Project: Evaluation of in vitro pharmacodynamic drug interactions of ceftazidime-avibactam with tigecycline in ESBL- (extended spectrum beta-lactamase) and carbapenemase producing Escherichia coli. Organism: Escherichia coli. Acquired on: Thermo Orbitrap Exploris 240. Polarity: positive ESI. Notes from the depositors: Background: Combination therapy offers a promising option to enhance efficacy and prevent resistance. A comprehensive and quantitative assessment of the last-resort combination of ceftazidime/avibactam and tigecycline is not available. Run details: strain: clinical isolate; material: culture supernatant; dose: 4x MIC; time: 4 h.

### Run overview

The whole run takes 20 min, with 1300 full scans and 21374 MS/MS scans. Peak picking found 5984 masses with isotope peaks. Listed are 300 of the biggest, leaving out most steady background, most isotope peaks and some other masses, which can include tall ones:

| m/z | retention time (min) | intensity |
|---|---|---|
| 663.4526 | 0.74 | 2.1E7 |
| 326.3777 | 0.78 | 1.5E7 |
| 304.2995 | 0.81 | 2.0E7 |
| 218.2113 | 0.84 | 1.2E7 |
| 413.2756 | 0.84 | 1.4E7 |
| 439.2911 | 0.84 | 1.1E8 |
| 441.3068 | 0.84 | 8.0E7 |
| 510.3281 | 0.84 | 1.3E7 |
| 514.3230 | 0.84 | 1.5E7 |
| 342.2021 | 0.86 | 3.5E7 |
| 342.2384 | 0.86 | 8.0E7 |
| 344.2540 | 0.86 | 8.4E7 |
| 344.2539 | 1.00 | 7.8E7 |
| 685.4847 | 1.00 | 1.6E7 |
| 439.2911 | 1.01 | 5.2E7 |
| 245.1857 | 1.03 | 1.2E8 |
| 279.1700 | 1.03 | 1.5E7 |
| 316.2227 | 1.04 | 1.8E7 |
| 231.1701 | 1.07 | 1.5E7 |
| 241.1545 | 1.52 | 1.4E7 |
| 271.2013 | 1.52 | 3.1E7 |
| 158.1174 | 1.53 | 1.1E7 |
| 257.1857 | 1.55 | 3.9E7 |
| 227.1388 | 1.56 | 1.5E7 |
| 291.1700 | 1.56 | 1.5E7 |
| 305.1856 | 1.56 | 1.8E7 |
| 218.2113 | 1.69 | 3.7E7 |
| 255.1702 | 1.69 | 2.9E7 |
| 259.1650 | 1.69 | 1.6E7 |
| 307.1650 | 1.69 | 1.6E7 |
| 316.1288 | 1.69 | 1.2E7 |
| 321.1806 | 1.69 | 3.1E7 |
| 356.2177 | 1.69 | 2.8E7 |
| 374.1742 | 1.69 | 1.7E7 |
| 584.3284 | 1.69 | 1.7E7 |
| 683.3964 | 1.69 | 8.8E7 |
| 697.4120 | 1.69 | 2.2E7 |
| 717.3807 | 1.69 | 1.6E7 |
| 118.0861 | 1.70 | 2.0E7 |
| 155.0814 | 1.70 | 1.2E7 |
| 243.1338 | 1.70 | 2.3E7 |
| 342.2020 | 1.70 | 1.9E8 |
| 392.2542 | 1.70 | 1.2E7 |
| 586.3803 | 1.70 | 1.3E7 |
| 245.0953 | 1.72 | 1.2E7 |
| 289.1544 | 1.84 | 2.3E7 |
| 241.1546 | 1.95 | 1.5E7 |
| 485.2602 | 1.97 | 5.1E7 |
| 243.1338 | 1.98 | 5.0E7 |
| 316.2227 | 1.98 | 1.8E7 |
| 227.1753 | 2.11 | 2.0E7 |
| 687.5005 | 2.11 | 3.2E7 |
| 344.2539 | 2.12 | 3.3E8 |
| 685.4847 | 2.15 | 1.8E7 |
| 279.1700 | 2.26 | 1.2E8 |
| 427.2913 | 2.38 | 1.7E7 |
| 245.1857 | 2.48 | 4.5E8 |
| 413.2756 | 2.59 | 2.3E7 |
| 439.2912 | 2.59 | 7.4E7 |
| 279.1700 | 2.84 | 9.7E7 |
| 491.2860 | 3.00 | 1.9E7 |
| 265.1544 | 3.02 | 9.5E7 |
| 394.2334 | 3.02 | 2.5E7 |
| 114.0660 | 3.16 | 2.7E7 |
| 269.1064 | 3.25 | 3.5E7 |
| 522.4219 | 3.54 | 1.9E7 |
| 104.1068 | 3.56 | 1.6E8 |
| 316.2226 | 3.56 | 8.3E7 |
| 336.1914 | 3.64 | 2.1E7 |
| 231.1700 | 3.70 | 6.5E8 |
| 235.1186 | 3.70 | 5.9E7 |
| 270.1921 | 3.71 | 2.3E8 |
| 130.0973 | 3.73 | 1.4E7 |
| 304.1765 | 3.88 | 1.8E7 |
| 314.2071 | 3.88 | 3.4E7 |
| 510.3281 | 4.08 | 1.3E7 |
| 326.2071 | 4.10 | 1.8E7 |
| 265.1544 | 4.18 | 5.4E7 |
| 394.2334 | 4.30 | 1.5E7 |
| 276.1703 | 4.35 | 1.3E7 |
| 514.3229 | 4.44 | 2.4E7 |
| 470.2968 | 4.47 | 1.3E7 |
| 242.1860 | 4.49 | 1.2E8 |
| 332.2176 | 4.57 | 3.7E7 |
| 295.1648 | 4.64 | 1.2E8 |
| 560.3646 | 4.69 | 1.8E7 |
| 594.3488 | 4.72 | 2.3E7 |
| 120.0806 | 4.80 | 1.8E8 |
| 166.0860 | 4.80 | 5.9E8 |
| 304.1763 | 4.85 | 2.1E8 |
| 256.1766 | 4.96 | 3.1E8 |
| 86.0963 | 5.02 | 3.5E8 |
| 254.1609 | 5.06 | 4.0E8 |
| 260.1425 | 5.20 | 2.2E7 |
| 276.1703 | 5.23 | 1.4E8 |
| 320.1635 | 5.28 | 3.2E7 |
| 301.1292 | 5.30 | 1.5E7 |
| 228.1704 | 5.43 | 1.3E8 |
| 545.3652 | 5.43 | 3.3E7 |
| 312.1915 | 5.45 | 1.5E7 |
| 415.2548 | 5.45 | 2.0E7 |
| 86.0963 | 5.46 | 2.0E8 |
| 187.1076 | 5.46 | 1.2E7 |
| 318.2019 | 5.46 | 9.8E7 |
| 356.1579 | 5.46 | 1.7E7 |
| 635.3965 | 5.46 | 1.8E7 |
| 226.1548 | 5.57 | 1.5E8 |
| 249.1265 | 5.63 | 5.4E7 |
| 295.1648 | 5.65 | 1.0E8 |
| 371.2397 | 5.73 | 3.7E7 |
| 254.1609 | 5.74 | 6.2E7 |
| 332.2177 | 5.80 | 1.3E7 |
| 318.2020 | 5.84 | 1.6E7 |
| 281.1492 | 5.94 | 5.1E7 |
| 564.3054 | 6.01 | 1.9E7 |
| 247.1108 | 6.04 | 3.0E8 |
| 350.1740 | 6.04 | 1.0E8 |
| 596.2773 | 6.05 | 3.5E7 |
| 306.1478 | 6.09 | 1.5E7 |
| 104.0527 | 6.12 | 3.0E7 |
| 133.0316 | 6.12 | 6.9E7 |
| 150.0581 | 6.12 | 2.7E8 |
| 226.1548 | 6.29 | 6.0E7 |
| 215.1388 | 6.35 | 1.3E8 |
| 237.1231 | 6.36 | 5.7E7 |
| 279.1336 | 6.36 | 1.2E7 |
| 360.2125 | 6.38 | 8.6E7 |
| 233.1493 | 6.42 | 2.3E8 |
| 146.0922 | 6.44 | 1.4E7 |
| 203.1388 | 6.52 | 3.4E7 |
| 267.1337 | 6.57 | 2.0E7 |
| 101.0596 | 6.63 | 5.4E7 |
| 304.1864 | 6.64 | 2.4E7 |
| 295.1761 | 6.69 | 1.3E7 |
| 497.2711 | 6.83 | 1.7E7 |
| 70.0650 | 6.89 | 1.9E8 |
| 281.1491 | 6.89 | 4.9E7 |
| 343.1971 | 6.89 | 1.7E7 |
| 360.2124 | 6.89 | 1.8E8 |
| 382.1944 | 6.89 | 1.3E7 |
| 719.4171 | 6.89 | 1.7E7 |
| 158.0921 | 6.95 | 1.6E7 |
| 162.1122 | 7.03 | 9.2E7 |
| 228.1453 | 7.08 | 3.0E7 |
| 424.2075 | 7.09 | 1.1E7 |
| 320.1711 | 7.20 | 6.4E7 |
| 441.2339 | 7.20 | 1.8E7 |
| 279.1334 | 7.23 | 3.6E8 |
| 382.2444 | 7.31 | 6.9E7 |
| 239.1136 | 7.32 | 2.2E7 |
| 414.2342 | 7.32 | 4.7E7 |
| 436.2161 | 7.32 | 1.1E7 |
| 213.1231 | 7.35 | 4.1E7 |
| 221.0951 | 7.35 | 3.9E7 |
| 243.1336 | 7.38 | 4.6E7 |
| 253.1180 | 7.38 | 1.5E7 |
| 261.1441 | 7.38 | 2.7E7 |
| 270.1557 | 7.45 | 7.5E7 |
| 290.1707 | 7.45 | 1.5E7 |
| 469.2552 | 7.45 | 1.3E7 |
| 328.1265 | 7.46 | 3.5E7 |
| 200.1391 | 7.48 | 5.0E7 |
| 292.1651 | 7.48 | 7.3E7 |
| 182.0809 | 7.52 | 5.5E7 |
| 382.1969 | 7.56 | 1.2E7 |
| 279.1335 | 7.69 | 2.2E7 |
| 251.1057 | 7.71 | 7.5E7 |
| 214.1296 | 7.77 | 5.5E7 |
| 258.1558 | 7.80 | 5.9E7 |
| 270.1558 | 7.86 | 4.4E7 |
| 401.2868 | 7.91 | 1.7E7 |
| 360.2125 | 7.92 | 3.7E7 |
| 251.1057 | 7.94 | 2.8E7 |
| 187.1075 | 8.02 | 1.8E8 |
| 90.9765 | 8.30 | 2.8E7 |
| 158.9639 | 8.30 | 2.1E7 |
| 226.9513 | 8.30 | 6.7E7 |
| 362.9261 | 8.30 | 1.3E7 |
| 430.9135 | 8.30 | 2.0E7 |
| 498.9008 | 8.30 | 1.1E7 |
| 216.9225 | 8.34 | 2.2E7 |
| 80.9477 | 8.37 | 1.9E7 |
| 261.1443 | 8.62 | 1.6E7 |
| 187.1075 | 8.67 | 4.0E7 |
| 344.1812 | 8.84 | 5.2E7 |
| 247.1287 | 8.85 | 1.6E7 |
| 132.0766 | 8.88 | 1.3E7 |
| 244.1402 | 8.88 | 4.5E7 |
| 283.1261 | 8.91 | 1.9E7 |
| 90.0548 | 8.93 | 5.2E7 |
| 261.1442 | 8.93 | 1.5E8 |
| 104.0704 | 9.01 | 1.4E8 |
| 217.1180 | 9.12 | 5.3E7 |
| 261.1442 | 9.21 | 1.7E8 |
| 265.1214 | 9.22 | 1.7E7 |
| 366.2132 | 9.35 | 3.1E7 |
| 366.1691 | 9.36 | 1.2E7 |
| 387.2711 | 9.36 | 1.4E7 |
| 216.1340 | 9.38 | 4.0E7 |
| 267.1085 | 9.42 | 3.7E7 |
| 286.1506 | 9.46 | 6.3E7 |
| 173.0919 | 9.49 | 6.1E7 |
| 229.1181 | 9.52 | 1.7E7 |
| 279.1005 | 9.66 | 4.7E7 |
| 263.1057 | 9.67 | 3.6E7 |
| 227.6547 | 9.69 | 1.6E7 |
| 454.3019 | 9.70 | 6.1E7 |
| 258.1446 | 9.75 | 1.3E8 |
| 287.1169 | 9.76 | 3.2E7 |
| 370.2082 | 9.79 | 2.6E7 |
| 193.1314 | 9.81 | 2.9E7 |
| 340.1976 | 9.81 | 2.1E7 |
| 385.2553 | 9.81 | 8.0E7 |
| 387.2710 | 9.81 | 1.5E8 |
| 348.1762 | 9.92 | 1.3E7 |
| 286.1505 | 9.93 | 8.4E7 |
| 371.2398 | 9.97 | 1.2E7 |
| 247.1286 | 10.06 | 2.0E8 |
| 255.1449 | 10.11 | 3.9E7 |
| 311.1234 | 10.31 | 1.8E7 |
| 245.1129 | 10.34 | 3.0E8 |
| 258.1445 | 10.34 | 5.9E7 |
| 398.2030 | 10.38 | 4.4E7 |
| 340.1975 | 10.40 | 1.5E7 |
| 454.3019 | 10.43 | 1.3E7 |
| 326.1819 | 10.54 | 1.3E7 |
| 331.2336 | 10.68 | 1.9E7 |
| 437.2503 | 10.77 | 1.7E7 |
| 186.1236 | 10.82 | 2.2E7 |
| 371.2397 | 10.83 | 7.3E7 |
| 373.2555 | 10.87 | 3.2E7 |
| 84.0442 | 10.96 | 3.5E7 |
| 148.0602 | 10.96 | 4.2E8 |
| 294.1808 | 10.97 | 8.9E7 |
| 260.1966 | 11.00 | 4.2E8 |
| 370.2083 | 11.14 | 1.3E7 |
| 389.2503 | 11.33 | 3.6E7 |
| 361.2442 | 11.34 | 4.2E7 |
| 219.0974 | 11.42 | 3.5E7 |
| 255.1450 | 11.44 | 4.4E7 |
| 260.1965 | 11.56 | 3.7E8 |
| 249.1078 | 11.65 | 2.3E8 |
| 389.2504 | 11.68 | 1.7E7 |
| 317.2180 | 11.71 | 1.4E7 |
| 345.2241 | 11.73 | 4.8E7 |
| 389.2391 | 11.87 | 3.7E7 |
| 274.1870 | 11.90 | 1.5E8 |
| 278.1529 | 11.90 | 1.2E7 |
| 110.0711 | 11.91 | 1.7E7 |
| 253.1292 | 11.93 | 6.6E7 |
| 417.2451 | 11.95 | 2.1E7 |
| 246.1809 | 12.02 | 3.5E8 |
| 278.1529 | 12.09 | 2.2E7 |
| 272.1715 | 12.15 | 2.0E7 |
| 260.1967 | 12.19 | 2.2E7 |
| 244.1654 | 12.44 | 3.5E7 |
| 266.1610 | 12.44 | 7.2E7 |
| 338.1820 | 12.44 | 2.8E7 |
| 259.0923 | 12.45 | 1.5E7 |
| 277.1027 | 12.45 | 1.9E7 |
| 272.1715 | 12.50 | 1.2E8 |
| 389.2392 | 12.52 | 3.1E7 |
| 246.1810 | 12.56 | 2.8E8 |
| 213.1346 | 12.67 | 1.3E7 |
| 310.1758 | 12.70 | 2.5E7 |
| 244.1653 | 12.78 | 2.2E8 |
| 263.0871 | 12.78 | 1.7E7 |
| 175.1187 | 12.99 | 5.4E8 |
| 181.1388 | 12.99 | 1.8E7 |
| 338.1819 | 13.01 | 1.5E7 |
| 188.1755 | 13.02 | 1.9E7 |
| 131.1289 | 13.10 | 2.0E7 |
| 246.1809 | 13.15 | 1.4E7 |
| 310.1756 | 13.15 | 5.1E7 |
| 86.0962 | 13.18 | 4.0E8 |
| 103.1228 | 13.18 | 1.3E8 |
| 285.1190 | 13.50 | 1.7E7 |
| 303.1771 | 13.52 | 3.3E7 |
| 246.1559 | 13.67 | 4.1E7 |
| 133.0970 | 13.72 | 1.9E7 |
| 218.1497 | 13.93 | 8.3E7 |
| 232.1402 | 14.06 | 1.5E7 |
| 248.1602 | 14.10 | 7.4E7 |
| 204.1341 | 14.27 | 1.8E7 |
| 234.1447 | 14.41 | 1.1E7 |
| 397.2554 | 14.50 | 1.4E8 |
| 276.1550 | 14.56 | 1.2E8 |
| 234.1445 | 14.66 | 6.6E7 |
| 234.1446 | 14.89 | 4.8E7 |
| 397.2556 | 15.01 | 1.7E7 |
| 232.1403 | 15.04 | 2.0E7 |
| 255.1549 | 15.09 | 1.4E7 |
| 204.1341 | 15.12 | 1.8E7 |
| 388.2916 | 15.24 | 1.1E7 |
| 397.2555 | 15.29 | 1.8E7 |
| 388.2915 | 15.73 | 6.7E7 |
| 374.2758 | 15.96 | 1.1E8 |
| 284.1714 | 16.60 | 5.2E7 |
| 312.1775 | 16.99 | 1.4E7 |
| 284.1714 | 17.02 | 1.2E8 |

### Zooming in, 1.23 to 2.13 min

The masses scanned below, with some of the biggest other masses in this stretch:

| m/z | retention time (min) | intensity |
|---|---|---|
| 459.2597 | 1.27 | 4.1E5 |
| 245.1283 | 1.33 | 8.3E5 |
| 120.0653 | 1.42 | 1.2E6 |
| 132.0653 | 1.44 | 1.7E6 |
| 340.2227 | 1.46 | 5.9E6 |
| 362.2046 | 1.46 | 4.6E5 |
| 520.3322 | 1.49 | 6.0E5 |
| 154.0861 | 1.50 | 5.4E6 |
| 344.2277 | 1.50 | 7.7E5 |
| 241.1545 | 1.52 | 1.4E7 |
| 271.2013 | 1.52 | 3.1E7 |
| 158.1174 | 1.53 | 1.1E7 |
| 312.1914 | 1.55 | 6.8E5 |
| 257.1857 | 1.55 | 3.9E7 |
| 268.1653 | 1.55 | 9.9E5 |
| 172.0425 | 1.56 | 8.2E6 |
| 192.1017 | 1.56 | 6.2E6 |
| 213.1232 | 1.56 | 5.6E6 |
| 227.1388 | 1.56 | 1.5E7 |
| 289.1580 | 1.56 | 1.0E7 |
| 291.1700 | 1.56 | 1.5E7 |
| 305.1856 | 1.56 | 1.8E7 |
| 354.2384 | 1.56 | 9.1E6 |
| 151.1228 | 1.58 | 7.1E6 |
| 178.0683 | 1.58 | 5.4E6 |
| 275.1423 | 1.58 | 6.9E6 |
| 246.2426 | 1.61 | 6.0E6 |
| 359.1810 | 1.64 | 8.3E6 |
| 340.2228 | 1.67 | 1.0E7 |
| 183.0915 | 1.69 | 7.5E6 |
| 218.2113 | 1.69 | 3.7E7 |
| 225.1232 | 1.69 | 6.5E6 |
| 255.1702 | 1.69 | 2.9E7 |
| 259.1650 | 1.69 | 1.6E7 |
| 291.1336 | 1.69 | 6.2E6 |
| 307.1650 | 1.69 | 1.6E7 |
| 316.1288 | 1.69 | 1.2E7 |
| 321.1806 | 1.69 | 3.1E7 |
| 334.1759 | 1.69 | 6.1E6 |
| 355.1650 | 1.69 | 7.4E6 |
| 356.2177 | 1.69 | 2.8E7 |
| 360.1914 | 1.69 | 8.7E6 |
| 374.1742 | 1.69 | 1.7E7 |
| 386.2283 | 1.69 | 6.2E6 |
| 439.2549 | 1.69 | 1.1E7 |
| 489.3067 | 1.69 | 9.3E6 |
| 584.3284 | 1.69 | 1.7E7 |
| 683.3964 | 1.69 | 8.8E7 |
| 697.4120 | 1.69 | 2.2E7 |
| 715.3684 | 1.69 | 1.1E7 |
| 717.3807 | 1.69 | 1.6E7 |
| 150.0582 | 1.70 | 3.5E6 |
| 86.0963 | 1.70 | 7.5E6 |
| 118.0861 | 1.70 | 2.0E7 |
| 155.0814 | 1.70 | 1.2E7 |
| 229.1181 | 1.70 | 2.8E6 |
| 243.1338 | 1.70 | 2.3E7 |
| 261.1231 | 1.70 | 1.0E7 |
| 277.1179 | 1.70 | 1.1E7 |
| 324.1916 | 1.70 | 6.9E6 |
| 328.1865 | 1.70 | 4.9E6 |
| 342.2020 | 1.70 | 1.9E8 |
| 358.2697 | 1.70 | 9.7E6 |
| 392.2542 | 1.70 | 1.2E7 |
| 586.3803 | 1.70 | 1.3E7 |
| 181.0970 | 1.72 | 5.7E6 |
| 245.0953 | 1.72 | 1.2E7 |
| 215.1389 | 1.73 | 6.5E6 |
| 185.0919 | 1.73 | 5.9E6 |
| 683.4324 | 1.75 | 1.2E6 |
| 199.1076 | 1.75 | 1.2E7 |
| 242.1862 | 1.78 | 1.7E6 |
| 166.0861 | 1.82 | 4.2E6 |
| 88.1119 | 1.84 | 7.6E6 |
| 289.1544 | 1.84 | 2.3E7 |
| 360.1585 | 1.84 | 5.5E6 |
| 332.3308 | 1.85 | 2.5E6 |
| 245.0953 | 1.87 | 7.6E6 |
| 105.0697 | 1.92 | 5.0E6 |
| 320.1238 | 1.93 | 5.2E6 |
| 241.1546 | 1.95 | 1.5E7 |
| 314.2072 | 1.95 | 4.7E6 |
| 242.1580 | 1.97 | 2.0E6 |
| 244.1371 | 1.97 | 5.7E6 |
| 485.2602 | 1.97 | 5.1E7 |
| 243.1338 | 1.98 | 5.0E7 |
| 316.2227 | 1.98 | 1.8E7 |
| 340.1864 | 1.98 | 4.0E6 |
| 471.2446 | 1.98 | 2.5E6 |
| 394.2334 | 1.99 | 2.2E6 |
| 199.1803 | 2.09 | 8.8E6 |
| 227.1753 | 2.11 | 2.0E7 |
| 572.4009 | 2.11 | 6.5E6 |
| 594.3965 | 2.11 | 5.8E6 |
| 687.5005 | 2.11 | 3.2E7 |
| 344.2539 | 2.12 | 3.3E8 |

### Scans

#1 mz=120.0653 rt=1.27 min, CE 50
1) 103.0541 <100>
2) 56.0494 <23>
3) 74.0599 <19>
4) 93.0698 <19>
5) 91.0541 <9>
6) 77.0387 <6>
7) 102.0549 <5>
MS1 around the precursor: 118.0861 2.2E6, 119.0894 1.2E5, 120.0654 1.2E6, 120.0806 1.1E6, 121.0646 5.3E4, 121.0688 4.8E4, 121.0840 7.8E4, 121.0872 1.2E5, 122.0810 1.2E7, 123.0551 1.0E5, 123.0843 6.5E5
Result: The ion is C4H10NO3+.

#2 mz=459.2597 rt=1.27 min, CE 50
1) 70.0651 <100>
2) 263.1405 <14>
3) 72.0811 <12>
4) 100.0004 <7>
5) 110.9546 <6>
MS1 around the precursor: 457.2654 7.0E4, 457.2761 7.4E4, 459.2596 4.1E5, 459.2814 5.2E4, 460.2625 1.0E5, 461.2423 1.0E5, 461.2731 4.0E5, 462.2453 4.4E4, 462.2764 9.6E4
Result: Tentative composition C24H35N4O5+.
Peak assignments: 263.1405: C17H17N3+• | 72.0811: C4H10N+ | 70.0651: C4H8N+

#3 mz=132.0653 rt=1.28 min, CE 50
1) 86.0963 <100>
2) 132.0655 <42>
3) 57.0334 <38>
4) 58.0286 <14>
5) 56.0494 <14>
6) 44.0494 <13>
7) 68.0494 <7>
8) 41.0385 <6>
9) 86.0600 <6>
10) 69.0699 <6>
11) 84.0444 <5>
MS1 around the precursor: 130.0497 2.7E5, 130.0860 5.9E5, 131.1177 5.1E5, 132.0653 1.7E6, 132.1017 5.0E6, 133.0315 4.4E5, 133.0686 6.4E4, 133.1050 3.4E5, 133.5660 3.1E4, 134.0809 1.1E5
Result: The ion is C5H10NO3+. The spectrum may be mixed.

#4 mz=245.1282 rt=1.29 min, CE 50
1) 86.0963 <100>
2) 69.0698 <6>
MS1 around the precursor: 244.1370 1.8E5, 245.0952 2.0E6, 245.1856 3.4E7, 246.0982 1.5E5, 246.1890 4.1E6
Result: Tentatively cyclo(L-Phe-D-Pro), O=C1NC(Cc2ccccc2)C(=O)N2CCCC12 or a related isomer (C14H16N2O2, [M+H]+). The spectrum may be mixed.
Chance of each structure for C14H16N2O2 [M+H]+: cyclo(L-Phe-D-Pro), O=C1NC(Cc2ccccc2)C(=O)N2CCCC12: 44% | something else: 56%
Peak assignments: 86.0963: C5H12N+ | 69.0698: C5H9+

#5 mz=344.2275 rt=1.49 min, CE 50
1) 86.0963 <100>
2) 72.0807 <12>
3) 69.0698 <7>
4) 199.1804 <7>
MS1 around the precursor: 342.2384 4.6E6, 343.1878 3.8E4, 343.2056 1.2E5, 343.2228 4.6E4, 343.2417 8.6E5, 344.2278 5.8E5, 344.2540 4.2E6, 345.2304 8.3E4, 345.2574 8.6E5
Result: The ion is C14H34NO8+. Another ion of the same compound would help confirm this.
Peak assignments: 69.0698: C5H9+

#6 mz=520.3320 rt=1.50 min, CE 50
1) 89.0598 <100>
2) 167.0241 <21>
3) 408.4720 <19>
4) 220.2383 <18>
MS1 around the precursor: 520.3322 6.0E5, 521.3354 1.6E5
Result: Likely undecaethylene glycol, OCCOCCOCCOCCOCCOCCOCCOCCOCCOCCOCCO (C22H46O12, [M+NH4]+).
Chance of each structure for C22H46O12 [M+NH4]+: undecaethylene glycol, OCCOCCOCCOCCOCCOCCOCCOCCOCCOCCOCCO: 83% | something else: 17%
Peak assignments: 89.0598: C4H9O2+

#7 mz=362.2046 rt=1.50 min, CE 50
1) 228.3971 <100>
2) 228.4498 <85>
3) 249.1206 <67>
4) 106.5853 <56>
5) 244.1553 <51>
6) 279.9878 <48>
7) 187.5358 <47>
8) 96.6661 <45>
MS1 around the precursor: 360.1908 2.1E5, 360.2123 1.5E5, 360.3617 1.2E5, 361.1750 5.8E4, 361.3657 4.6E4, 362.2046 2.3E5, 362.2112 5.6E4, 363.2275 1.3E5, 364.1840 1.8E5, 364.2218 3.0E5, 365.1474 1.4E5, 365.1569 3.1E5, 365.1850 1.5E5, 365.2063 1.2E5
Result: Tentative composition C17H29N3NaO4+. A better scan would help confirm this. Some main peaks are unassigned, so the spectrum may be mixed.

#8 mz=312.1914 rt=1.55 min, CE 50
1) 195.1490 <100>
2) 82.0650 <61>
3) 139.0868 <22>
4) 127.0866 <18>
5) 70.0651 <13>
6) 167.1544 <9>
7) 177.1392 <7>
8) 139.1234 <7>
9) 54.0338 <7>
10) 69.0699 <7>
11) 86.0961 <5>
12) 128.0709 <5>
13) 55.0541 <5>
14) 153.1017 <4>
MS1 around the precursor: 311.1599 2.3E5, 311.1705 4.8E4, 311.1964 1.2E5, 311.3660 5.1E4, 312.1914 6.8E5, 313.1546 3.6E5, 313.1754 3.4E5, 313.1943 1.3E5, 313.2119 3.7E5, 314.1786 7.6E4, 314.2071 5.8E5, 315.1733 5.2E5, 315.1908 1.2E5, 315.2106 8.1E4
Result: Tentative composition C15H26N3O4+.
Peak assignments: 195.1490: C11H19N2O+ | 177.1392: C11H17N2+ | 167.1544: C10H19N2+ | 153.1017: C8H13N2O+ | 139.1234: C8H15N2+ | 139.0868: C7H11N2O+ | 128.0709: C6H10NO2+ | 127.0866: C6H11N2O+ | 86.0961: C5H12N+ | 82.0650: C5H8N+ | 70.0651: C4H8N+ | 69.0699: C5H9+ | 55.0541: C4H7+ | 54.0338: C3H4N+

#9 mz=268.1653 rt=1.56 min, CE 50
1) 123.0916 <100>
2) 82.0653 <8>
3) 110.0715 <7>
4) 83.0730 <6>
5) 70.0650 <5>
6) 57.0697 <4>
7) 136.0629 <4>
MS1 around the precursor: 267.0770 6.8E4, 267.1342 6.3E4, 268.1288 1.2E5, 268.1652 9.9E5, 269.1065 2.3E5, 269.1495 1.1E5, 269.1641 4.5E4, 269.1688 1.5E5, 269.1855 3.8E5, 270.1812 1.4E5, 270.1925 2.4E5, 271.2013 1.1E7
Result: Ion C13H22N3O3+, likely [M+H]+ of C13H21N3O3; structure open.
Peak assignments: 123.0916: C7H11N2+ | 110.0715: C5H8N3+ | 82.0653: C5H8N+ | 70.0650: C4H8N+ | 57.0697: C4H9+

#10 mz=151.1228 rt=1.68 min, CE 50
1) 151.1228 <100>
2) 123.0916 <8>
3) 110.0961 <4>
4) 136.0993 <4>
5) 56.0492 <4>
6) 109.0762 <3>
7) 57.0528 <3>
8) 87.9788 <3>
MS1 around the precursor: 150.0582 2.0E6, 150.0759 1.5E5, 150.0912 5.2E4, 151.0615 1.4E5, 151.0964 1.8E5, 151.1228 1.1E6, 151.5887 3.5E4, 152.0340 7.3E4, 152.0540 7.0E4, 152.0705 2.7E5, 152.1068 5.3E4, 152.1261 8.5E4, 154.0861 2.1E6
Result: The ion is C9H15N2+.
Peak assignments: 151.1228: C9H15N2+ precursor | 136.0993: C8H12N2+• | 123.0916: C7H11N2+ loss of C2H4 | 110.0961: C7H12N+ loss of C2H3N | 109.0762: C6H9N2+ loss of C3H6 | 56.0492: C3H6N+ loss of C6H9N

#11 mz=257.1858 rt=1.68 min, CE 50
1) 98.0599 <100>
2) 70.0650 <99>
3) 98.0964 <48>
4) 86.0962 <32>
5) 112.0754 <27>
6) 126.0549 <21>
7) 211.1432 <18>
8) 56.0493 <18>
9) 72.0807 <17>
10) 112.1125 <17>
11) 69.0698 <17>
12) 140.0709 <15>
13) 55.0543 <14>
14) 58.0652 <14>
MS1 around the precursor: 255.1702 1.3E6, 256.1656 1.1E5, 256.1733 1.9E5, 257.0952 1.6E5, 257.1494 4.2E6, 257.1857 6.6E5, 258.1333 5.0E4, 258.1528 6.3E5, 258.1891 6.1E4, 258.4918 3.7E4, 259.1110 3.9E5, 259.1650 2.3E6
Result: The ion is C13H25N2O3+. Class: Carboxylic acids and derivatives.
Peak assignments: 211.1432: C11H19N2O2+ loss of C2H6O | 140.0709: C7H10NO2+ | 126.0549: C6H8NO2+ | 112.1125: C7H14N+ | 112.0754: C6H10NO+ | 98.0964: C6H12N+ | 98.0599: C5H8NO+ | 86.0962: C5H12N+ | 72.0807: C4H10N+ | 70.0650: C4H8N+ | 69.0698: C5H9+ | 58.0652: C3H8N+ | 56.0493: C3H6N+ | 55.0543: C4H7+

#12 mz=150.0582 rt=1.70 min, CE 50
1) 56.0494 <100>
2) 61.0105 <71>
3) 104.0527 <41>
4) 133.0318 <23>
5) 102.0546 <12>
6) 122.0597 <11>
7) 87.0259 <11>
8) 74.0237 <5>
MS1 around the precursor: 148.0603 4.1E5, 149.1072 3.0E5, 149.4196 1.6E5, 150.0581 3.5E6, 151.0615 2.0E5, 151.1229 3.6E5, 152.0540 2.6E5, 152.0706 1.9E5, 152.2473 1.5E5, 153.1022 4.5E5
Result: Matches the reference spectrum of Methionine. Formula C5H11NO2S, ion [M+H]+, structure CSCCC(N)C(=O)O.
Peak assignments: 133.0318: C5H9O2S+ loss of NH3 | 104.0527: C4H10NS+ loss of CH2O2 | 102.0546: C4H8NO2+ loss of CH4S | 87.0259: C4H7S+ loss of CH5NO2 | 74.0237: C2H4NO2+ loss of C3H8S | 61.0105: C2H5S+ loss of C3H7NO2 | 56.0494: C3H6N+ loss of C2H6O2S

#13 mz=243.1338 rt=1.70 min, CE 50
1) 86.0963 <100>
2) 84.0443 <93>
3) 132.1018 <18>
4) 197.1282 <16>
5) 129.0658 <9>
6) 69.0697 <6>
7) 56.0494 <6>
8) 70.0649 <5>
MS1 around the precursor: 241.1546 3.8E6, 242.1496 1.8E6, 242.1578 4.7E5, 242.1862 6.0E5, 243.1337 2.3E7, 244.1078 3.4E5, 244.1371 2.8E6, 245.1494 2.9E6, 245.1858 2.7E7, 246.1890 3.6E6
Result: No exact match. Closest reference: Pyroglutamylvaline, CC(C)C(NC(=O)C1CCC(=O)N1)C(=O)O ([M+H]+ 229.1183), shifted by +14.0157 (+CH2). That gives C11H18N2O4 ([M+H]+). Reads as one more CH2 (methylated form or homolog). Treat the relationship as a lead only.
Peak assignments: 197.1282: C10H17N2O2+ loss of CH2O2 | 132.1018: C6H14NO2+ | 129.0658: C5H9N2O2+ | 86.0963: C5H12N+ | 84.0443: C4H6NO+ | 70.0649: C4H8N+ | 69.0697: C5H9+ | 56.0494: C3H6N+

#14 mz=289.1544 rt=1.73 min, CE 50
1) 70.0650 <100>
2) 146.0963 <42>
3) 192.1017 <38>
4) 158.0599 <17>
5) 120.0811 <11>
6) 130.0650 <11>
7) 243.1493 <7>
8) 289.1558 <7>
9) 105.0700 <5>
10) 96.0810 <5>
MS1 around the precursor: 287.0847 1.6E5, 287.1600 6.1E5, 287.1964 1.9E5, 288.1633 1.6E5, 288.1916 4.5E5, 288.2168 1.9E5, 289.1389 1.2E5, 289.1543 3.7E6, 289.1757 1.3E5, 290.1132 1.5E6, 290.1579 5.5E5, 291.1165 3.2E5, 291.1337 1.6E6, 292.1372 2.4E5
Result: Ion C16H21N2O3+, likely [M+H]+ of C16H20N2O3; structure open. Class: Carboxylic acids and derivatives.
Peak assignments: 289.1558: C16H21N2O3+ precursor | 243.1493: C15H19N2O+ loss of CH2O2 | 192.1017: C11H14NO2+ loss of C5H7NO | 158.0599: C10H8NO+ | 146.0963: C10H12N+ | 130.0650: C9H8N+ | 120.0811: C8H10N+ | 105.0700: C8H9+ | 96.0810: C6H10N+ | 70.0650: C4H8N+

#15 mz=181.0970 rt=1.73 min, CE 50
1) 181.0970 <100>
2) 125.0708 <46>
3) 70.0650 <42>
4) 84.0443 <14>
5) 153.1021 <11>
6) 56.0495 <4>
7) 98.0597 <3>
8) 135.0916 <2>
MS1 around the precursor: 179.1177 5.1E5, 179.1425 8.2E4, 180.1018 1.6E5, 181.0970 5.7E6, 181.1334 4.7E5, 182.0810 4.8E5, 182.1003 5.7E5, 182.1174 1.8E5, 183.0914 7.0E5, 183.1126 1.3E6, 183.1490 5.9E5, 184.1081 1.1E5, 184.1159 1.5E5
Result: The ion is C9H13N2O2+.
Peak assignments: 181.0970: C9H13N2O2+ precursor | 153.1021: C8H13N2O+ loss of CO | 135.0916: C8H11N2+ loss of CH2O2 | 125.0708: C6H9N2O+ loss of C3H4O | 98.0597: C5H8NO+ loss of C4H5NO | 84.0443: C4H6NO+ loss of C5H7NO | 70.0650: C4H8N+ | 56.0495: C3H6N+

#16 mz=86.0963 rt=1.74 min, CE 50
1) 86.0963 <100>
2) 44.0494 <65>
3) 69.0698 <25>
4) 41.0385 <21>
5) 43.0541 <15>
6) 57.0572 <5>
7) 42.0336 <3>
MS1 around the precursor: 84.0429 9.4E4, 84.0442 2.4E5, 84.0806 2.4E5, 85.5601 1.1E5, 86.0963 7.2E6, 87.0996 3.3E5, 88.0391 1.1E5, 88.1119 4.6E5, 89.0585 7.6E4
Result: The ion is C5H12N+. Possibly formed in the source.
Peak assignments: 86.0963: C5H12N+ precursor | 69.0698: C5H9+ loss of NH3 | 44.0494: C2H6N+ loss of C3H6 | 43.0541: C3H7+ loss of C2H5N | 42.0336: C2H4N+ loss of C3H8 | 41.0385: C3H5+ loss of C2H7N

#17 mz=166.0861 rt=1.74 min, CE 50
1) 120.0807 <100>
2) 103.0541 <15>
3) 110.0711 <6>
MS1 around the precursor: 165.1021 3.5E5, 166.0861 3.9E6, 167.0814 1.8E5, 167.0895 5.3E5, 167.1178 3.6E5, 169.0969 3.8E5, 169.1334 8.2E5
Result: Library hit: Phenylalanine; C9H11NO2; [M+H]+; NC(Cc1ccccc1)C(=O)O.
Peak assignments: 120.0807: C8H10N+ loss of CH2O2 | 103.0541: C8H7+ loss of CH5NO2

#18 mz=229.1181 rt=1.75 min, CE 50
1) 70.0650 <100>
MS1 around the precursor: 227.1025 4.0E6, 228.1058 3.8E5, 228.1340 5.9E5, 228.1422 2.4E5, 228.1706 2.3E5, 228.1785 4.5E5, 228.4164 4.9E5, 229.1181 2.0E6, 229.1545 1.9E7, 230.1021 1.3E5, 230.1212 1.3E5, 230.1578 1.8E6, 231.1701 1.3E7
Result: Ion C10H17N2O4+, likely [M+H]+ of C10H16N2O4; structure open.
Peak assignments: 70.0650: C4H8N+

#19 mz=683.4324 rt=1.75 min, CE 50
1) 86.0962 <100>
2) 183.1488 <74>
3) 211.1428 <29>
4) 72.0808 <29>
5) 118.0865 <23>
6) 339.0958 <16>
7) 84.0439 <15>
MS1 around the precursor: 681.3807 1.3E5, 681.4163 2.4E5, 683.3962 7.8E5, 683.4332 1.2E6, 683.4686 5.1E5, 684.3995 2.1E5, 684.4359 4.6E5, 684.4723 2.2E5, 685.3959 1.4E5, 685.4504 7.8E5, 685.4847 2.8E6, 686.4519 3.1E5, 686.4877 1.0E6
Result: Tentative composition C33H59N6O9+. The spectrum may be mixed.
Peak assignments: 339.0958: C16H13N5O4+• | 211.1428: C9H17N5O+• | 183.1488: C10H19N2O+ | 118.0865: C5H12NO2+ | 86.0962: C5H12N+ | 84.0439: C4H6NO+ | 72.0808: C4H10N+

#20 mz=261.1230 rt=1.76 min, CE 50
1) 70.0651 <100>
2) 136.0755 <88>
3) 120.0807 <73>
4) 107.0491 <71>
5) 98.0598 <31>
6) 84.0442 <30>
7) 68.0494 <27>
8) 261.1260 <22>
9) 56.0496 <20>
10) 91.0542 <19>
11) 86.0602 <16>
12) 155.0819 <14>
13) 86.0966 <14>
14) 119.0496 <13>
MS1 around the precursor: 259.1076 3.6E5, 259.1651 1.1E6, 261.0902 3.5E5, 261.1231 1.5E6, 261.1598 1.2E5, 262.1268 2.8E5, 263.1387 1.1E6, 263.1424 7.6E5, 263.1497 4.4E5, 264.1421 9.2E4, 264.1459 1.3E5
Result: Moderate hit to cyclo(tyrosyl-prolyl), O=C1NC(Cc2ccc(O)cc2)C(=O)N2CCCC12; C14H16N2O3 as [M+H]+. The formula is firmer than the structure.
Peak assignments: 261.1260: C14H17N2O3+ precursor | 155.0819: C7H11N2O2+ | 136.0755: C8H10NO+ | 119.0496: C8H7O+ | 107.0491: C7H7O+ | 98.0598: C5H8NO+ | 70.0651: C4H8N+

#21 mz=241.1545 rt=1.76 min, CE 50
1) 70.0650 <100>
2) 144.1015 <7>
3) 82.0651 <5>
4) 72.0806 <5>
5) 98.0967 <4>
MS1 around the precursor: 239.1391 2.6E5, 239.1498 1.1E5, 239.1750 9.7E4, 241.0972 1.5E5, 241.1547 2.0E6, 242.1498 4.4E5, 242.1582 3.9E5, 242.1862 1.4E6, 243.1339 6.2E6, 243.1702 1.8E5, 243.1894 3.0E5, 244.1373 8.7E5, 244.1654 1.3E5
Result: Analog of Pro-ile (CCC(C)C(NC(=O)C1CCCN1)C(=O)O); mass difference +12.0000, +C. Ion C12H21N2O3+, neutral C12H20N2O3. The scaffold is a hypothesis.
Peak assignments: 144.1015: C7H14NO2+ loss of C5H7NO | 98.0967: C6H12N+ | 82.0651: C5H8N+ | 72.0806: C4H10N+ | 70.0650: C4H8N+

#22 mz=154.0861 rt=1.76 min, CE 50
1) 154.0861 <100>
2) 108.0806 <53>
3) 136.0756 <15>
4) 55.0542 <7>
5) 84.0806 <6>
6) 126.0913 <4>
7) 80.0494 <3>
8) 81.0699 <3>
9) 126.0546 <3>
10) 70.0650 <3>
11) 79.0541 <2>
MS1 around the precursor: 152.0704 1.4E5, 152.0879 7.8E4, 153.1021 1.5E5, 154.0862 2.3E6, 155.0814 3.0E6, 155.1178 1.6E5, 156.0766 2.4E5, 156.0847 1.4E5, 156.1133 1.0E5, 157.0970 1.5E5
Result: The ion is C8H12NO2+.
Chance of each structure for C8H11NO2 [M+H]+: 3-pyrrolidin-1-yl-2H-furan-5-one, O=C1C=C(N2CCCC2)CO1: 13% | something else: 87%
Peak assignments: 154.0861: C8H12NO2+ precursor | 136.0756: C8H10NO+ loss of H2O | 126.0913: C7H12NO+ loss of CO | 126.0546: C6H8NO2+ loss of C2H4 | 108.0806: C7H10N+ loss of CH2O2 | 84.0806: C5H10N+ loss of C3H2O2 | 81.0699: C6H9+ loss of C2H3NO2 | 80.0494: C5H6N+ loss of C3H6O2 | 79.0541: C6H7+ loss of C2H5NO2 | 70.0650: C4H8N+ loss of C4H4O2 | 55.0542: C4H7+ loss of C4H5NO2

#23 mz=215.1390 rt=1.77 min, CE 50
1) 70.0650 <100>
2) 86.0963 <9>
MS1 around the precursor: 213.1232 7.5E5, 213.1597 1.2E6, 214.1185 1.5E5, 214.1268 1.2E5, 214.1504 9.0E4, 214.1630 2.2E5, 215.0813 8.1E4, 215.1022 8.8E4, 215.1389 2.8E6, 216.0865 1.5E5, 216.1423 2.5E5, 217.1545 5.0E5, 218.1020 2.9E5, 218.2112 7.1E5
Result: [M+H]+ of C10H18N2O3. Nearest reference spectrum H-Pro-Val-OH, CC(C)C(NC(=O)C1CCCN1)C(=O)O; the fit is partial, so an isomer is as likely.
Peak assignments: 86.0963: C5H12N+ | 70.0650: C4H8N+

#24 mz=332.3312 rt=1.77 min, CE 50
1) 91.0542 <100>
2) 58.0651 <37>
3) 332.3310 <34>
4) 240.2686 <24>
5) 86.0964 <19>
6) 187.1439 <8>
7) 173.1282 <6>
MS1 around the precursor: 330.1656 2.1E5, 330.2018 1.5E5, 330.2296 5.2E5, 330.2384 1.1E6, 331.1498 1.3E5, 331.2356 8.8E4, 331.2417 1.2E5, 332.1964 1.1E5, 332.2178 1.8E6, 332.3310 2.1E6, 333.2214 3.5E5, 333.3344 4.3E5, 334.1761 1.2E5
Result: Benzyl-dimethyl-tetradecylammonium, CCCCCCCCCCCCCC[N+](C)(C)Cc1ccccc1 or a close isomer (C23H42N, [M]+).
Peak assignments: 332.3310: C23H42N+ precursor | 240.2686: C16H34N+ loss of C7H8 | 91.0542: C7H7+ | 86.0964: C5H12N+ | 58.0651: C3H8N+

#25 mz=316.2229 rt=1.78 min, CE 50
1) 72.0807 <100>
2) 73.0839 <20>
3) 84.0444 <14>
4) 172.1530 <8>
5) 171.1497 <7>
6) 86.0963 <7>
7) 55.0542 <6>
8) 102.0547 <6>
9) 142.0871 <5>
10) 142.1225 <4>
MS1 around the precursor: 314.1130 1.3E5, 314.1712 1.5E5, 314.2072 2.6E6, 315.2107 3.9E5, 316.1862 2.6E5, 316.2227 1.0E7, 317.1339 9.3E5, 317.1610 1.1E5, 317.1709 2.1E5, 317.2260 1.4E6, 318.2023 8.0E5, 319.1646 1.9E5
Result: Ion C15H30N3O4+, likely [M+H]+ of C15H29N3O4; structure open.
Peak assignments: 171.1497: C9H19N2O+ | 142.1225: C8H16NO+ | 142.0871: C7H12NO2+ | 102.0547: C4H8NO2+ | 86.0963: C5H12N+ | 84.0444: C4H6NO+ | 72.0807: C4H10N+ | 55.0542: C4H7+

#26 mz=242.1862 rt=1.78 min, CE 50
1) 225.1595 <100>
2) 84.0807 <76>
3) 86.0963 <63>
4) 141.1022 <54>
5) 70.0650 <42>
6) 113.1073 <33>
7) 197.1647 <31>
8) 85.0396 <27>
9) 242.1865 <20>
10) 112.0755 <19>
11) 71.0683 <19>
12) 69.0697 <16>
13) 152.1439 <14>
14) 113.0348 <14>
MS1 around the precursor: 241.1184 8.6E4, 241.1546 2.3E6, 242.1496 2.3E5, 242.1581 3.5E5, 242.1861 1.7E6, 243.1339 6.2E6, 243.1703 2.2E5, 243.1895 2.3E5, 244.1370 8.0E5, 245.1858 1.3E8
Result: Ion C12H24N3O2+, likely [M+H]+ of C12H23N3O2; structure open.
Chance of each structure for C12H23N3O2 [M+H]+: 3-(4-aminobutyl)-6-(2-methylpropyl)piperazine-2,5-dione, CC(C)CC1NC(=O)C(CCCCN)NC1=O: 34% | 3-(4-aminobutyl)-6-[(2S)-butan-2-yl]piperazine-2,5-dione, CCC(C)C1NC(=O)C(CCCCN)NC1=O (in silico): 12% | something else: 54%
Peak assignments: 242.1865: C12H24N3O2+ precursor | 225.1595: C12H21N2O2+ loss of NH3 | 197.1647: C11H21N2O+ loss of CH3NO | 152.1439: C10H18N+ loss of C2H6N2O2 | 141.1022: C7H13N2O+ | 113.1073: C6H13N2+ | 113.0348: C4H5N2O2+ | 112.0755: C6H10NO+ | 86.0963: C5H12N+ | 85.0396: C3H5N2O+ | 84.0807: C5H10N+ | 70.0650: C4H8N+ | 69.0697: C5H9+

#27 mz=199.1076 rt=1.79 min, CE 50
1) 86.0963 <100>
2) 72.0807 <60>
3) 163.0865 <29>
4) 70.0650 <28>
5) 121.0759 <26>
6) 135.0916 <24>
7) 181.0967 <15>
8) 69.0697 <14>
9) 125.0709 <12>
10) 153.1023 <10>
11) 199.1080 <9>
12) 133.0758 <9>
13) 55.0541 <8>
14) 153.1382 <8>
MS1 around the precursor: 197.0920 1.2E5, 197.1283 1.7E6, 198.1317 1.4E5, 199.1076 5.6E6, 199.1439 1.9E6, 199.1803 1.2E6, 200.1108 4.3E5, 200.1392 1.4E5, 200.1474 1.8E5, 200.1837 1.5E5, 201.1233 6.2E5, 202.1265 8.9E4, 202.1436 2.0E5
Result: The ion is C9H15N2O3+.
Peak assignments: 199.1080: C9H15N2O3+ precursor | 181.0967: C9H13N2O2+ loss of H2O | 163.0865: C9H11N2O+ loss of 2 H2O | 153.1023: C8H13N2O+ loss of CH2O2 | 135.0916: C8H11N2+ loss of CH2O2 + H2O | 133.0758: C8H9N2+ | 125.0709: C6H9N2O+ loss of C3H6O2 | 121.0759: C7H9N2+ loss of C2H6O3 | 86.0963: C5H12N+ | 72.0807: C4H10N+ | 70.0650: C4H8N+ | 69.0697: C5H9+ | 55.0541: C4H7+

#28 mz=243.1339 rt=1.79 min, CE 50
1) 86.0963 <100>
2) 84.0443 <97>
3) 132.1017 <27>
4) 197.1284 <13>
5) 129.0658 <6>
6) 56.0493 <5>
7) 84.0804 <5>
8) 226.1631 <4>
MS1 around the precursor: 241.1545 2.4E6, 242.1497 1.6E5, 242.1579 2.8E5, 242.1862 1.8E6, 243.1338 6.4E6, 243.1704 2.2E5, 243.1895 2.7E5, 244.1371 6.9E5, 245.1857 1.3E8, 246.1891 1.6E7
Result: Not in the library, but it fragments like Pyroglutamylvaline (CC(C)C(NC(=O)C1CCC(=O)N1)C(=O)O) offset by +14.0157 = +CH2. So [M+H]+ of C11H18N2O4. Suggests one more CH2 (methylated form or homolog). The formula is firmer than the structure.
Peak assignments: 197.1284: C10H17N2O2+ loss of CH2O2 | 132.1017: C6H14NO2+ | 129.0658: C5H9N2O2+ | 86.0963: C5H12N+ | 84.0804: C5H10N+ | 84.0443: C4H6NO+ | 56.0493: C3H6N+

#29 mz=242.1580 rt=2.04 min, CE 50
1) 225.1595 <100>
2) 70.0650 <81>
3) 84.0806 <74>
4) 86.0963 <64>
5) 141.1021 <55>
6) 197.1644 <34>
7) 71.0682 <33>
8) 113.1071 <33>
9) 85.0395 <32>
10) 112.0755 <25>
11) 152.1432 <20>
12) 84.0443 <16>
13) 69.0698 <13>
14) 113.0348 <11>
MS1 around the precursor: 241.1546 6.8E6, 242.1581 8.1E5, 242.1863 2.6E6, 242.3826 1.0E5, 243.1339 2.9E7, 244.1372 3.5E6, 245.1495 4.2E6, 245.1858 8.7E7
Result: The ion is C12H21N2O3+. The selected precursor is its M+1 isotope peak. The spectrum may be mixed.

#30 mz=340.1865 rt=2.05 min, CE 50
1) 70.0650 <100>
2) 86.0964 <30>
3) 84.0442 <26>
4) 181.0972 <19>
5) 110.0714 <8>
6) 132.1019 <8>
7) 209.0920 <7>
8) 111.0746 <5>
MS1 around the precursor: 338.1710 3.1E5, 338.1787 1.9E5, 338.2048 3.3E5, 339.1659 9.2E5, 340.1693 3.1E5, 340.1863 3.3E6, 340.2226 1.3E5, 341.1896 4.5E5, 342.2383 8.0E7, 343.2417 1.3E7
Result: Tentatively CCC(C)C(NC(=O)C1CCC(=O)N1)C(=O)N1CCCC1C(=O)O or a related isomer (C16H25N3O5, [M+H]+).
Chance of each structure for C16H25N3O5 [M+H]+: CCC(C)C(NC(=O)C1CCC(=O)N1)C(=O)N1CCCC1C(=O)O: 6% | CC(C)CC(NC(=O)C1CCCN1C(=O)C1CCC(=O)N1)C(=O)O (in silico): 3% | CCC(C)C(NC(=O)C1CCCN1C(=O)C1CCC(=O)N1)C(=O)O (in silico): 3% | something else: 88%
Peak assignments: 209.0920: C10H13N2O3+ | 181.0972: C9H13N2O2+ | 132.1019: C6H14NO2+ | 110.0714: C5H8N3+ | 86.0964: C5H12N+ | 84.0442: C4H6NO+ | 70.0650: C4H8N+

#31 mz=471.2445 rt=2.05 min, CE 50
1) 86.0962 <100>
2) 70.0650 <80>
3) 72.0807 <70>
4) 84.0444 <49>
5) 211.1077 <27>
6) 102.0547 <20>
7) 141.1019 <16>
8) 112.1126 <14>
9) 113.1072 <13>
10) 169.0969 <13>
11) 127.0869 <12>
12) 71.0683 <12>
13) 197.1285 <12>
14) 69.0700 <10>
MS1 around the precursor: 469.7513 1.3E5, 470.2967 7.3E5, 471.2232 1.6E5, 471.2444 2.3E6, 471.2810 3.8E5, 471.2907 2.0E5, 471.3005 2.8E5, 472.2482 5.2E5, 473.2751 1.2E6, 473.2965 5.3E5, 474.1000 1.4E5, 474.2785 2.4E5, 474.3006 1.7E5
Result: Ion C21H35N4O8+, likely [M+H]+ of C21H34N4O8; structure open.
Chance of each structure for C21H34N4O8 [M+H]+: CCC(C)C(NC(=O)C1CCC(=O)N1)C(=O)NC(C(=O)NC(CCC(=O)O)C(=O)O)C(C)C (in silico): 15% | CC(C)CC(NC(=O)C1CCC(=O)N1)C(=O)NC(C(=O)NC(CCC(=O)O)C(=O)O)C(C)C (in silico): 3% | something else: 82%
Peak assignments: 211.1077: C10H15N2O3+ | 197.1285: C10H17N2O2+ | 169.0969: C8H13N2O2+ | 141.1019: C7H13N2O+ | 127.0869: C6H11N2O+ | 113.1072: C6H13N2+ | 112.1126: C7H14N+ | 102.0547: C4H8NO2+ | 86.0962: C5H12N+ | 84.0444: C4H6NO+ | 72.0807: C4H10N+ | 70.0650: C4H8N+ | 69.0700: C5H9+

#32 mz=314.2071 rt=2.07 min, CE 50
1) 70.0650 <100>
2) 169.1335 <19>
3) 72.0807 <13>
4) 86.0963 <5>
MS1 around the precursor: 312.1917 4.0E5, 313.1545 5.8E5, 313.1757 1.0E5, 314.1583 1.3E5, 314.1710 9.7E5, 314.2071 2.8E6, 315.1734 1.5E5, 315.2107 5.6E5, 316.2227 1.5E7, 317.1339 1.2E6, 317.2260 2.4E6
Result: Tentatively Pro-Val-Val, CC(C)C(NC(=O)C(NC(=O)C1CCCN1)C(C)C)C(=O)O or a related isomer (C15H27N3O4, [M+H]+).
Peak assignments: 169.1335: C9H17N2O+ | 86.0963: C5H12N+ | 72.0807: C4H10N+ | 70.0650: C4H8N+

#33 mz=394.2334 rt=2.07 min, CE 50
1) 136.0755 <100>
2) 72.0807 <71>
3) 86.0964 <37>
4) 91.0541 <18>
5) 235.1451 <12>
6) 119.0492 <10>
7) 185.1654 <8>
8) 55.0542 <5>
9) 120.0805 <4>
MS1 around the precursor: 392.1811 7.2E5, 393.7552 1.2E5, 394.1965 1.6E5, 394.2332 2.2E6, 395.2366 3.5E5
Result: Tentatively Tyr-Val-Leu, CC(C)CC(NC(=O)C(NC(=O)C(N)Cc1ccc(O)cc1)C(C)C)C(=O)O or a related isomer (C20H31N3O5, [M+H]+).
Chance of each structure for C20H31N3O5 [M+H]+: Tyr-Val-Leu, CC(C)CC(NC(=O)C(NC(=O)C(N)Cc1ccc(O)cc1)C(C)C)C(=O)O: 25% | Tyr-Val-Ile, CCC(C)C(NC(=O)C(NC(=O)C(N)Cc1ccc(O)cc1)C(C)C)C(=O)O: 7% | something else: 68%
Peak assignments: 185.1654: C10H21N2O+ | 136.0755: C8H10NO+ | 120.0805: C8H10N+ | 119.0492: C8H7O+ | 91.0541: C7H7+ | 86.0964: C5H12N+ | 72.0807: C4H10N+ | 55.0542: C4H7+

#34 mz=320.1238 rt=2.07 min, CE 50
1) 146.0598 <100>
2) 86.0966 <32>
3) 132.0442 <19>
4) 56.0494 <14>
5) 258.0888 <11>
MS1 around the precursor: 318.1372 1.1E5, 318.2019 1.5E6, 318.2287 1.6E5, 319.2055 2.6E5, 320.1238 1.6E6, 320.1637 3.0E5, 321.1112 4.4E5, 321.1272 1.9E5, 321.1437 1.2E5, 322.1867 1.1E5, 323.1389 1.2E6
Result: Ion C15H18N3O5+, likely [M+H]+ of C15H17N3O5; structure open. A better scan would help confirm this.
Peak assignments: 146.0598: C9H8NO+ | 132.0442: C8H6NO+ | 86.0966: C5H12N+ | 56.0494: C3H6N+

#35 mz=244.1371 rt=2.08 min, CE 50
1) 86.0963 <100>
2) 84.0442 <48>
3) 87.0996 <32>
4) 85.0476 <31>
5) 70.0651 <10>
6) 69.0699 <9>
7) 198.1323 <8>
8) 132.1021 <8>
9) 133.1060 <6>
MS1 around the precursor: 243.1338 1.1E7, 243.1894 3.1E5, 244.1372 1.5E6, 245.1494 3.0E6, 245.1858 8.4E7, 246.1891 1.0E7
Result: The ion is C11H19N2O4+. The selected precursor is its M+1 isotope peak.

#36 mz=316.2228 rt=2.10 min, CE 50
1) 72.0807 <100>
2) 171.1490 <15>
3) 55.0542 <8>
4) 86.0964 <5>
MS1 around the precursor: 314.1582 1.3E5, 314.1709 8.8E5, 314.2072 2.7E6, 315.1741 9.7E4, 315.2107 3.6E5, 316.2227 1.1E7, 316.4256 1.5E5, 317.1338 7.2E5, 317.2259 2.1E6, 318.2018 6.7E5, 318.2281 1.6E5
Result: [M+H]+ of C15H29N3O4; probably CC(C)C(N)C(=O)NC(C(=O)NC(C(=O)O)C(C)C)C(C)C or a near isomer.
Peak assignments: 171.1490: C9H19N2O+ | 86.0964: C5H12N+ | 72.0807: C4H10N+ | 55.0542: C4H7+

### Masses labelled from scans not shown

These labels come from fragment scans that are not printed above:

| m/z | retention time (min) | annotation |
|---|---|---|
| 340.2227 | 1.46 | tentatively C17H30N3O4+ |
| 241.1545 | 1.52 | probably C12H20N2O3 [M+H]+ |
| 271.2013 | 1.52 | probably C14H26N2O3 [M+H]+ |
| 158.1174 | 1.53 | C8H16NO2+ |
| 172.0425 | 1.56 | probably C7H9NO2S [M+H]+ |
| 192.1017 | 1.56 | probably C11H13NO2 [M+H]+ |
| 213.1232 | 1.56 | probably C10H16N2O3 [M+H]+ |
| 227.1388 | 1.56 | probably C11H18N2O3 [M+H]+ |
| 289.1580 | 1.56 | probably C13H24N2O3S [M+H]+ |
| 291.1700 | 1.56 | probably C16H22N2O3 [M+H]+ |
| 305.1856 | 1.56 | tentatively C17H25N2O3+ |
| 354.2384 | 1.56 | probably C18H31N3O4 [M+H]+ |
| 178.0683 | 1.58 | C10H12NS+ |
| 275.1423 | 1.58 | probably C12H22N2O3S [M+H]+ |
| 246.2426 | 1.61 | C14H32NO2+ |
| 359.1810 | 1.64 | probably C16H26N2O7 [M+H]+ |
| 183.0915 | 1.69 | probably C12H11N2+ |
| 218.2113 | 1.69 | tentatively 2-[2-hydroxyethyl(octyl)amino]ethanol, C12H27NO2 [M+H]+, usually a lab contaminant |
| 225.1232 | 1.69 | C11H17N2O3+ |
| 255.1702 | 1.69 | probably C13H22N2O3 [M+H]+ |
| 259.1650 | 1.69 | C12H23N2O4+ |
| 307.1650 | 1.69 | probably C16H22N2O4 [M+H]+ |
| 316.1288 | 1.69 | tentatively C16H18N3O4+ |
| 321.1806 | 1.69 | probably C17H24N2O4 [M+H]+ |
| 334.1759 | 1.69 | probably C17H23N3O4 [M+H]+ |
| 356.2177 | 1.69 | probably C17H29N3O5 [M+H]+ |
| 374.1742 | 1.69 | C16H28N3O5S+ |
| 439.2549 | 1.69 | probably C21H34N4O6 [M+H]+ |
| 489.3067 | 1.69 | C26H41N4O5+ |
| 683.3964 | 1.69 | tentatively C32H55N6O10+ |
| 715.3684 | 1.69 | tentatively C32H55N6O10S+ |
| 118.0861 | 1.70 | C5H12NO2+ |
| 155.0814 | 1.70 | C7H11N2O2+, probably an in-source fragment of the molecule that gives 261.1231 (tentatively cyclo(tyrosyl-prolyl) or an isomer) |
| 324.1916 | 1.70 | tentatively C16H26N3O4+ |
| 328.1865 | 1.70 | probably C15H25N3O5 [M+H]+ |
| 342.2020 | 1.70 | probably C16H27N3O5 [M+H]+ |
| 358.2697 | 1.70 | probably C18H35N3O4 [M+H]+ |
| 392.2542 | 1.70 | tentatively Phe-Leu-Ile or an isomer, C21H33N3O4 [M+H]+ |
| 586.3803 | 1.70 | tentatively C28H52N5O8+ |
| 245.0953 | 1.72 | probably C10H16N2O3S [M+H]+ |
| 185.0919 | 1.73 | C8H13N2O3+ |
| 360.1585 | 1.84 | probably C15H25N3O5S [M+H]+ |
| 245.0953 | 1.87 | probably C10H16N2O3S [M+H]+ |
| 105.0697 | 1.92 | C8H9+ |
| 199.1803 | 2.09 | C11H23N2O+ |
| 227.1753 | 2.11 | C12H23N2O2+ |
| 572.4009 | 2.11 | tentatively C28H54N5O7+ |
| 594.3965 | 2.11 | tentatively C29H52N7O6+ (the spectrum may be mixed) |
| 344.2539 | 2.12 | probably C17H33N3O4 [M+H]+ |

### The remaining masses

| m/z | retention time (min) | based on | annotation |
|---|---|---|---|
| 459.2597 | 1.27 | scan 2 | tentatively C24H35N4O5+ |
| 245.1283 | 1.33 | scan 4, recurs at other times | tentatively cyclo(L-Phe-D-Pro) or an isomer, C14H16N2O2 [M+H]+ (the spectrum may be mixed) (perhaps background, or a peak's tail) |
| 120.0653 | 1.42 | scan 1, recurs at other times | probably C4H10NO3+ (perhaps background, or a peak's tail) |
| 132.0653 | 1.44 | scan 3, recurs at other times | probably C5H10NO3+ (the spectrum may be mixed) (perhaps background, or a peak's tail) |
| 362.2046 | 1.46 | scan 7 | tentatively C17H29N3NaO4+ (the spectrum may be mixed) |
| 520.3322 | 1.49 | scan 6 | likely undecaethylene glycol, C22H46O12 [M+NH4]+, usually a lab contaminant |
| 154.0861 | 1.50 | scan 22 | C8H12NO2+ |
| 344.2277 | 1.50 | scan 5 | probably C14H34NO8+ |
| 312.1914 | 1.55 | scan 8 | tentatively C15H26N3O4+ |
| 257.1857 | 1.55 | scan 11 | C13H25N2O3+ |
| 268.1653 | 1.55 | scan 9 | probably C13H21N3O3 [M+H]+ |
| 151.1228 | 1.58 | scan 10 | C9H15N2+ |
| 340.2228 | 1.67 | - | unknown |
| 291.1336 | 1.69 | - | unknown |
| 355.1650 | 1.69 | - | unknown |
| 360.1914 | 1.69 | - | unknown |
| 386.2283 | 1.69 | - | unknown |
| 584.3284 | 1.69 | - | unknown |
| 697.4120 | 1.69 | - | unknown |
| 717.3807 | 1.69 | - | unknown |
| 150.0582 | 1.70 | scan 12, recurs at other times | putatively Methionine, C5H11NO2S [M+H]+ (perhaps background, or a peak's tail) |
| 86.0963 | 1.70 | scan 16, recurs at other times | C5H12N+ (perhaps background, or a peak's tail) |
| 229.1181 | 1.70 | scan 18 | probably C10H16N2O4 [M+H]+ |
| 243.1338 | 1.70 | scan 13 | probably C11H18N2O4 [M+H]+ |
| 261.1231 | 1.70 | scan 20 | tentatively cyclo(tyrosyl-prolyl) or an isomer, C14H16N2O3 [M+H]+ |
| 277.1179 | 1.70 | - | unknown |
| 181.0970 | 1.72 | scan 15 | C9H13N2O2+ |
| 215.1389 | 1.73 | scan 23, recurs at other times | tentatively H-Pro-Val-OH or an isomer, C10H18N2O3 [M+H]+ (perhaps background, or a peak's tail) |
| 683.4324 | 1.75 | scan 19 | tentatively C33H59N6O9+ (the spectrum may be mixed) |
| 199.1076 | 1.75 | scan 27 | C9H15N2O3+ |
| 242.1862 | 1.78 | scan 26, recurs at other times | probably C12H23N3O2 [M+H]+ (perhaps background, or a peak's tail) |
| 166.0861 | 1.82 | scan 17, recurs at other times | putatively Phenylalanine, C9H11NO2 [M+H]+ (perhaps background, or a peak's tail) |
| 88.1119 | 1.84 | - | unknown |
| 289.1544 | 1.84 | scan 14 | probably C16H20N2O3 [M+H]+ |
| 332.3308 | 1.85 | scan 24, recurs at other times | Benzyl-dimethyl-tetradecylammonium or an isomer, C23H42N [M]+, usually a lab contaminant (perhaps background, or a peak's tail) |
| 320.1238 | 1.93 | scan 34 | probably C15H17N3O5 [M+H]+ |
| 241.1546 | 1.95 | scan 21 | C12H21N2O3+ |
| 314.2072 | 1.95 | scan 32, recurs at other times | tentatively Pro-Val-Val or an isomer, C15H27N3O4 [M+H]+ (perhaps background, or a peak's tail) |
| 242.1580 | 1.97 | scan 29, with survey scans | probably an isotope peak of 241.1546 |
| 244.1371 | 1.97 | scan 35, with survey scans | probably an isotope peak of 243.1338 |
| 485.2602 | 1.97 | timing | probably [2M+H]+ of the molecule that gives 243.1338 (C11H18N2O4) |
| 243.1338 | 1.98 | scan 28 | probably C11H18N2O4 [M+H]+ |
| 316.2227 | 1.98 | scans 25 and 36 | likely CC(C)C(N)C(=O)NC(C(=O)NC(C(=O)O)C(C)C)C(C)C or an isomer, C15H29N3O4 [M+H]+ |
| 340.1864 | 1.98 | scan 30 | tentatively CCC(C)C(NC(=O)C1CCC(=O)N1)C(=O)N1CCCC1C(=O)O or an isomer, C16H25N3O5 [M+H]+ |
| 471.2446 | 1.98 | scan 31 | probably C21H34N4O8 [M+H]+ |
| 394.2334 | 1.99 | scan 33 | tentatively Tyr-Val-Leu or an isomer, C20H31N3O5 [M+H]+ |
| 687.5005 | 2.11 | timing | probably [2M+H]+ of the molecule that gives 344.2539 (C17H33N3O4) |

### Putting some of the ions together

- At 1.70 min, 2 masses probably come from one molecule, tentatively cyclo(tyrosyl-prolyl) or an isomer (C14H16N2O3): 261.1231 [M+H]+ and 155.0814 fragment.
- At 1.98 min, 2 masses probably come from one molecule, C11H18N2O4: 243.1338 [M+H]+ and 485.2602 [2M+H]+.
- At 2.12 min, 2 masses probably come from one molecule, C17H33N3O4: 344.2539 [M+H]+ and 687.5005 [2M+H]+.